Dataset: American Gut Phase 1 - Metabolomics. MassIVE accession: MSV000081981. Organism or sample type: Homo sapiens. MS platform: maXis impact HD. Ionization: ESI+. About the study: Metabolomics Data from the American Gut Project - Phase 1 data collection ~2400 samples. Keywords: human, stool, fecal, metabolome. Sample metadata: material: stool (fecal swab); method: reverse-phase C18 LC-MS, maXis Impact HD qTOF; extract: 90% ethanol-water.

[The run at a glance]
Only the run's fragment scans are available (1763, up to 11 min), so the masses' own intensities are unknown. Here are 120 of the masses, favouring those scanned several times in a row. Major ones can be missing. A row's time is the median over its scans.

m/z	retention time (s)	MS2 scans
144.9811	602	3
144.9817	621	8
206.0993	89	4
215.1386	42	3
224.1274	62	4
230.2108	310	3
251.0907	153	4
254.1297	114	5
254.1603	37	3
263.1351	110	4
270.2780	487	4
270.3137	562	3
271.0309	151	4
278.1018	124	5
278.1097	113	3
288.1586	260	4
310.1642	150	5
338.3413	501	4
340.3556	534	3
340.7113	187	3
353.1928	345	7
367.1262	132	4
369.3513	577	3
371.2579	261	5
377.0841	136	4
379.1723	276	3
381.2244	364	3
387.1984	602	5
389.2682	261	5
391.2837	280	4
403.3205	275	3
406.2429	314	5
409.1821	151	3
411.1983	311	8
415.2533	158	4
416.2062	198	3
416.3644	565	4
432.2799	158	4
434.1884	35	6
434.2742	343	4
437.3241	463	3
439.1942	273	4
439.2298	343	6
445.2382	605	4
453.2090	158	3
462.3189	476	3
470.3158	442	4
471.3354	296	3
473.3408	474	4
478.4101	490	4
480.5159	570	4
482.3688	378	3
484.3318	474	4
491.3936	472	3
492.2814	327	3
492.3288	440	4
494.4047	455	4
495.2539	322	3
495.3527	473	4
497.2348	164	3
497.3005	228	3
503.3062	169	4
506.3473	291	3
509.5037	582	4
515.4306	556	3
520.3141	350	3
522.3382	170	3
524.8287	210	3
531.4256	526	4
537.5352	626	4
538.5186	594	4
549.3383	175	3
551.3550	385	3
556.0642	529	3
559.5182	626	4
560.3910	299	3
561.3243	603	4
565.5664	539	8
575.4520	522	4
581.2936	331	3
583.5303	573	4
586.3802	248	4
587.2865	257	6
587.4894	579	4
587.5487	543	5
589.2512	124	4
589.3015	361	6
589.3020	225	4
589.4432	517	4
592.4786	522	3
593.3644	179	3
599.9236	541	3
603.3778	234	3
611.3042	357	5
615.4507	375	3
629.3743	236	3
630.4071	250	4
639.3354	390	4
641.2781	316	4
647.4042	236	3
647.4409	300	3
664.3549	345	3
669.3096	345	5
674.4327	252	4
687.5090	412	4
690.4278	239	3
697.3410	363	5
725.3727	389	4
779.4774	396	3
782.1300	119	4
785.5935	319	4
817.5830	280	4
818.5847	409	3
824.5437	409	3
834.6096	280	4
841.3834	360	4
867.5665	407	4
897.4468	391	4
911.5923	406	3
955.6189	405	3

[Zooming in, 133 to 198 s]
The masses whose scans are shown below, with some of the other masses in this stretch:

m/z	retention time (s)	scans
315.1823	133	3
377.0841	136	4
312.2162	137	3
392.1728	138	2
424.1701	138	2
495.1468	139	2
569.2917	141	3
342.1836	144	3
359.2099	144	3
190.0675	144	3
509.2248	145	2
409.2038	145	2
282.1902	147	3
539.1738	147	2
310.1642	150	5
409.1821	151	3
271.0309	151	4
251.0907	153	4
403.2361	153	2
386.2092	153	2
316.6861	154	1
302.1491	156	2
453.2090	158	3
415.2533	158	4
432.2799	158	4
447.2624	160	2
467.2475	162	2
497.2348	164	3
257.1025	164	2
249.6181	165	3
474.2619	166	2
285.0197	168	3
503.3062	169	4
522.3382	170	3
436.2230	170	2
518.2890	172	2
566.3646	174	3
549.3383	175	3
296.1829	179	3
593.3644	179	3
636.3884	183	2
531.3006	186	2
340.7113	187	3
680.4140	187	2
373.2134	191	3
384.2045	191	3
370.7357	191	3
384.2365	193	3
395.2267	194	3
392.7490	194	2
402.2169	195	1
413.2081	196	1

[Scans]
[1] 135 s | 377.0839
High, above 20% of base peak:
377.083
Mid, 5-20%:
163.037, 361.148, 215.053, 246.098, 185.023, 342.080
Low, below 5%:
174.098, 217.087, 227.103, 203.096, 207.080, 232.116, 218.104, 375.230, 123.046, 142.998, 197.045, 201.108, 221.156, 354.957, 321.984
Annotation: C16H18NaO9+; most likely C16H18O9 as [M+Na]+. No structure assigned.

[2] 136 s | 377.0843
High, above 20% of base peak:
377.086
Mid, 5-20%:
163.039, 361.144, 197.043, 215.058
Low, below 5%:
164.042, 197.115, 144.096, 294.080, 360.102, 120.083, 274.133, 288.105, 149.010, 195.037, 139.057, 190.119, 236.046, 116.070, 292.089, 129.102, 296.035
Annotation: Fragments with one fitting formula: 116.070 C5H10NO2+. Formula: undetermined. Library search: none.

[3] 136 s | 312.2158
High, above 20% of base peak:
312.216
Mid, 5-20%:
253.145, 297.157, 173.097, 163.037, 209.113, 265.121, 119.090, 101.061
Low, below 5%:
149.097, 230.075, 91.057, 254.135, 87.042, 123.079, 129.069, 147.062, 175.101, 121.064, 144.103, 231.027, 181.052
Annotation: Ion formula probably C17H30NO4+. This scan alone may not settle the call.

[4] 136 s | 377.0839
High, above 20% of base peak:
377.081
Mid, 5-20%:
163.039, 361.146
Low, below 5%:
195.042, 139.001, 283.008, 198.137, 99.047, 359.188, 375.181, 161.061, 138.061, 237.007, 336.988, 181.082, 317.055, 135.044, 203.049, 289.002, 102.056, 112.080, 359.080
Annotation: C16H18NaO9+; most likely C16H18O9 as [M+Na]+. No structure assigned.

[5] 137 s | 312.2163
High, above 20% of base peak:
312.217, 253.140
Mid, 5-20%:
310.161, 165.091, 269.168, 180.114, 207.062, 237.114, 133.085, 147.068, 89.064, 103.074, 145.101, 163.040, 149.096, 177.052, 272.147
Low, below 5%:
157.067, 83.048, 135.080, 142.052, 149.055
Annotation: Ion formula probably C17H30NO4+. This scan alone may not settle the call.

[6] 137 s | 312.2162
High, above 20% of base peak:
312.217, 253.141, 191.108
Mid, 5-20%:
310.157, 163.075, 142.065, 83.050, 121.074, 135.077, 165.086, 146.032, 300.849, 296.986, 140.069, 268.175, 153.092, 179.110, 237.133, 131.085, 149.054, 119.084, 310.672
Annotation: Ion formula probably C17H30NO4+.

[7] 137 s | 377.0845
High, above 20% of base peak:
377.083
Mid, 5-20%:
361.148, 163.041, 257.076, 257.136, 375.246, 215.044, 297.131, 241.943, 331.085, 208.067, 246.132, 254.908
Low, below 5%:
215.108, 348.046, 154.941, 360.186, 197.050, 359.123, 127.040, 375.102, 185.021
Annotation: Ion formula probably C16H18NaO9+. This scan alone may not settle the call.

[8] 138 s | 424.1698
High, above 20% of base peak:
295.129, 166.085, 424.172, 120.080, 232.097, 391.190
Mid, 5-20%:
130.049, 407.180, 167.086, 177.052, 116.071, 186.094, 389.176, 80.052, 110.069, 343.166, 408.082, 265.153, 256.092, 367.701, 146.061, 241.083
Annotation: Ion formula probably C19H26N3O8+. Estimated probability 0.50.
Chance of each structure for C19H25N3O8 [M+H]+: Glu-Glu-Phe, NC(CCC(=O)O)C(=O)NC(CCC(=O)O)C(=O)NC(Cc1ccccc1)C(=O)O (0.11); NC(CCC(=O)NC(CCC(=O)O)C(=O)NC(Cc1ccccc1)C(=O)O)C(=O)O (in silico) (0.05); other (0.84)
Peaks: 116.071 C5H10NO2+; 120.080 C8H10N+; 130.049 C5H8NO3+; 166.085 C9H12NO2+; 167.086 C13H11+; 177.052 C8H7N3O2+•; 232.097 C13H14NO3+; 256.092 C10H14N3O5+; 265.153 C14H21N2O3+; 295.129 C14H19N2O5+; 424.172 precursor

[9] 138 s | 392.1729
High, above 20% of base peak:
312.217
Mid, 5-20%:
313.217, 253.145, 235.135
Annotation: Mass differences fit SO3 to 312.217. Ranked ion formulas (unconfirmed): C17H30NO7S+, score 0.13. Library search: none.

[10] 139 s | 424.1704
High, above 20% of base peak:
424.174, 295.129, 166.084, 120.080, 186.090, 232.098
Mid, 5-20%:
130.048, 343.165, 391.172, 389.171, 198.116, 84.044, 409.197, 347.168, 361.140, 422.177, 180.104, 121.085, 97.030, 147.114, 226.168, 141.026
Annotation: Mass differences fit C5H7NO3 to 295.129. Fragments with one fitting formula: 120.080 C8H10N+, 84.044 C4H6NO+. Possible markers: 120.080 (phenylalanine immonium). Formula: undetermined. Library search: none.

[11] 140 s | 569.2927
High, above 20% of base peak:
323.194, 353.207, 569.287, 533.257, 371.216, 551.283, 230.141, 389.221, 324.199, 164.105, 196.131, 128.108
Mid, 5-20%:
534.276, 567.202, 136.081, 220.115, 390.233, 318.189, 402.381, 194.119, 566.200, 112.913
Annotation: Mass differences fit H2O to 551.283. Formula: undetermined. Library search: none.

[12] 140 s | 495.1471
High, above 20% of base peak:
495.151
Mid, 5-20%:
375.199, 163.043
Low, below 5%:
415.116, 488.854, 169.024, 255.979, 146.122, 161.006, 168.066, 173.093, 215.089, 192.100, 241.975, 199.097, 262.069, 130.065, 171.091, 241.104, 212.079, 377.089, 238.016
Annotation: Fragments with one fitting formula: 171.091 C11H11N2+, 169.024 C6H5N2O4+, 130.065 C9H8N+. Possible markers: 130.065 (indole methylene). Formula: undetermined. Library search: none.

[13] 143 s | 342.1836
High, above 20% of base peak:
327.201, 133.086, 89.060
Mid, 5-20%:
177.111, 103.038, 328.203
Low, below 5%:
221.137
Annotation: Likely magnesium adduct ion: MgC18H28N3S+. Estimated probability 0.64.

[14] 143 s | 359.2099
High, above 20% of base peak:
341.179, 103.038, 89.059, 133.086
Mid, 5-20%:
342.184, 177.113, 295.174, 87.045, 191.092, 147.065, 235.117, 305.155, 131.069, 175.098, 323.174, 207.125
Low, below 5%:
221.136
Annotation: Likely magnesium adduct ion: MgC17H35O4S+. Estimated probability 0.81.

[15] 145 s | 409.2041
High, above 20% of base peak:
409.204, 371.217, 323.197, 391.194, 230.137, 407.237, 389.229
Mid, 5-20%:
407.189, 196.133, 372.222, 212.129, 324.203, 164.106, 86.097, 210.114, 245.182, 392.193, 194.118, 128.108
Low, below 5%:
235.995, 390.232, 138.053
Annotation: Mass differences fit H2O to 391.194. Fragments with one fitting formula: 86.097 C5H12N+. Possible markers: 86.097 (leucine or isoleucine immonium). Formula: undetermined. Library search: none.

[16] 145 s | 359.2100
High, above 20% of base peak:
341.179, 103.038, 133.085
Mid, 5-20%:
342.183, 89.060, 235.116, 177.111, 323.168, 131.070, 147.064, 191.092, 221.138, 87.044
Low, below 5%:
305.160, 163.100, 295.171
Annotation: Likely magnesium adduct ion: MgC17H35O4S+. Estimated probability 0.81.

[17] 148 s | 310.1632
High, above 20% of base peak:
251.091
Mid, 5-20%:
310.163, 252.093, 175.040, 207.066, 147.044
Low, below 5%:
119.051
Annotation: [M]+, C16H24NO5, COc1cc(C=CC(=O)OCC[N+](C)(C)C)cc(OC)c1O, Sinapine [level 2].
Peaks: 147.044 C9H7O2+ coumaroyl acylium; 251.091 C13H15O5+ (*CCOC(=O)C=Cc1cc(OC)c(O)c(OC)c1); 310.163 precursor

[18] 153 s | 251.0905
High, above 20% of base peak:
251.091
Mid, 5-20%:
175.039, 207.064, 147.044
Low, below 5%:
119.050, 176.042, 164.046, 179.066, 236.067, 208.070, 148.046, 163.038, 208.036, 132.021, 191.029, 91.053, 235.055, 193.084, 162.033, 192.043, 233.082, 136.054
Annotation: The ion is C13H15O5+. Estimated probability 1.00. Class: Cinnamic acids and derivatives.
Peaks: 91.053 C7H7+; 147.044 C9H7O2+; 163.038 C9H7O3+; 164.046 C9H8O3+•; 175.039 C10H7O3+; 193.084 C11H13O3+; 207.064 C11H11O4+; 236.067 C12H12O5+•; 251.091 precursor

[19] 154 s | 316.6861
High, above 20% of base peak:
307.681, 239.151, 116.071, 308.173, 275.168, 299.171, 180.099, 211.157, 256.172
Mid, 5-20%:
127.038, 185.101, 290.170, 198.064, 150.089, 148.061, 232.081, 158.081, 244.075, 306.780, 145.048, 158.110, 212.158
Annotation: Fragments with one fitting formula: 116.071 C5H10NO2+. Formula: undetermined. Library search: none.

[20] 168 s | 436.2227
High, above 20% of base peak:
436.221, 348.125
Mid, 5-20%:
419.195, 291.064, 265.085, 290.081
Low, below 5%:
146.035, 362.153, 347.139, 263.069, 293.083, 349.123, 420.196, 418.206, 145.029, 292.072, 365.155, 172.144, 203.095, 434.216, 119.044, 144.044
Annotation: C25H30N3O4+; most likely C25H29N3O4 as [M+H]+. No structure assigned. Estimated probability 0.95.
Chance of each structure for C25H29N3O4 [M+H]+: Cadabicine, O=C1C=Cc2ccc(O)c(c2)Oc2ccc(cc2)C=CC(=O)NCCCNCCCCN1 (0.28); O=C1C=Cc2ccc(cc2)Oc2cc(ccc2O)C=CC(=O)NCCCNCCCCN1 (in silico) (0.08); other (0.64)
Peaks: 119.044 C3H7N2O3+; 144.044 C9H6NO+; 145.029 C9H5O2+; 146.035 C9H6O2+•; 172.144 C8H18N3O+; 263.069 C17H11O3+; 265.085 C17H13O3+; 290.081 C18H12NO3+; 291.064 C18H11O4+; 292.072 C16H10N3O3+; 347.139 C21H19N2O3+; 419.195 C25H27N2O4+; 436.221 precursor

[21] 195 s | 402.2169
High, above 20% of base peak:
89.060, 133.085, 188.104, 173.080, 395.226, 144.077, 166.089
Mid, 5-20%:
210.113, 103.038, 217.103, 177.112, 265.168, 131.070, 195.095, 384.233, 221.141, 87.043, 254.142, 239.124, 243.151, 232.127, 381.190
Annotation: Likely magnesium adduct ion: MgC12H34N4O9+. Estimated probability 0.68.

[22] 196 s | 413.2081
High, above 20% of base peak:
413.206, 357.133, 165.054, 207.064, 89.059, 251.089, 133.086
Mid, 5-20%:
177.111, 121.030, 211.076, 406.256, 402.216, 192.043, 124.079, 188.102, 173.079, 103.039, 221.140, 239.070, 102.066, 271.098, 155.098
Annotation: Fragments with one fitting formula: 133.086 C6H13O3+, 103.039 C4H7O3+, 89.059 C4H9O2+. Possible markers: 133.086 (polyethylene glycol unit), 89.059 (polyethylene glycol unit). Formula: undetermined. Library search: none.

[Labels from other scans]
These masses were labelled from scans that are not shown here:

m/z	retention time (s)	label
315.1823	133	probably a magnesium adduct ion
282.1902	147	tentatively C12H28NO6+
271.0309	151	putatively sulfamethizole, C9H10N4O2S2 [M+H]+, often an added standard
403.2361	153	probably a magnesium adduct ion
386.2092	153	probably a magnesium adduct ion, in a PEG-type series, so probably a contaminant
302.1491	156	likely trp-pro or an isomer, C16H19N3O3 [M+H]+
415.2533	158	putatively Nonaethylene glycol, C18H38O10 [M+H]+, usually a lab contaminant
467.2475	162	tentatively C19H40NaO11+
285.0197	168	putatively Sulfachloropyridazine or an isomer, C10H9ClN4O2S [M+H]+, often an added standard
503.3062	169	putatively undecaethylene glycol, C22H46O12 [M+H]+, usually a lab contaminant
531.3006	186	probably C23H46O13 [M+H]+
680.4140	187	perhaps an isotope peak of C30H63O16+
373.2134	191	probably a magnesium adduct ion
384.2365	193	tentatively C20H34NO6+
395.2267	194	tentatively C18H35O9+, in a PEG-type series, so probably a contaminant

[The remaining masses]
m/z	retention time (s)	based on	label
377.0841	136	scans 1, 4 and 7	probably C16H18O9 [M+Na]+
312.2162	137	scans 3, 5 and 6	tentatively C17H30NO4+
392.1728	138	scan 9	not assigned
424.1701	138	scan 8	tentatively C19H26N3O8+
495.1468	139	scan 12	not assigned
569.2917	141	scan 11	not assigned
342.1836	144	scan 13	probably a magnesium adduct ion, in a PEG-type series, so probably a contaminant
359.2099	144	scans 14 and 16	probably a magnesium adduct ion
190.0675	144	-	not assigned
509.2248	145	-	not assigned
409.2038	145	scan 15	not assigned
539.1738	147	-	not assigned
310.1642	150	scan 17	putatively Sinapine, C16H24NO5 [M]+
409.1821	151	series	likely a PEG-type polymer or detergent, one of a series with steps of C2H4O
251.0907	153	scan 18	C13H15O5+
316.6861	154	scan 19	not assigned
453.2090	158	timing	probably [M+K]+ of the molecule that gives 415.2533 (putatively Nonaethylene glycol), usually a lab contaminant
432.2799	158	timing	probably [M+NH4]+ of the molecule that gives 415.2533 (putatively Nonaethylene glycol), usually a lab contaminant
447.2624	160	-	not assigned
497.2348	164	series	likely a PEG-type polymer or detergent, one of a series with steps of C2H4O
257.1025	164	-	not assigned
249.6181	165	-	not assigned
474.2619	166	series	likely a PEG-type polymer or detergent, one of a series with steps of C2H4O
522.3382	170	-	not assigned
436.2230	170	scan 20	probably C25H29N3O4 [M+H]+
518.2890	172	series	likely a PEG-type polymer or detergent, one of a series with steps of C2H4O
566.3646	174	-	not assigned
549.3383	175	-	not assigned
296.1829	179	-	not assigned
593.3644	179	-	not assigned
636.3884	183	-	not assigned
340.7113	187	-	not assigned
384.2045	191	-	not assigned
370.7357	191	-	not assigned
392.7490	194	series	likely a PEG-type polymer or detergent, one of a series with steps of C2H4O
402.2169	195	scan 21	probably a magnesium adduct ion, in a PEG-type series, so probably a contaminant
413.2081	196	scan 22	not assigned

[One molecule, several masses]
- At 158 s, 3 masses probably come from one molecule, putatively Nonaethylene glycol (C18H38O10), usually a lab contaminant: 415.2533 [M+H]+, 432.2799 [M+NH4]+ and 453.2090 [M+K]+.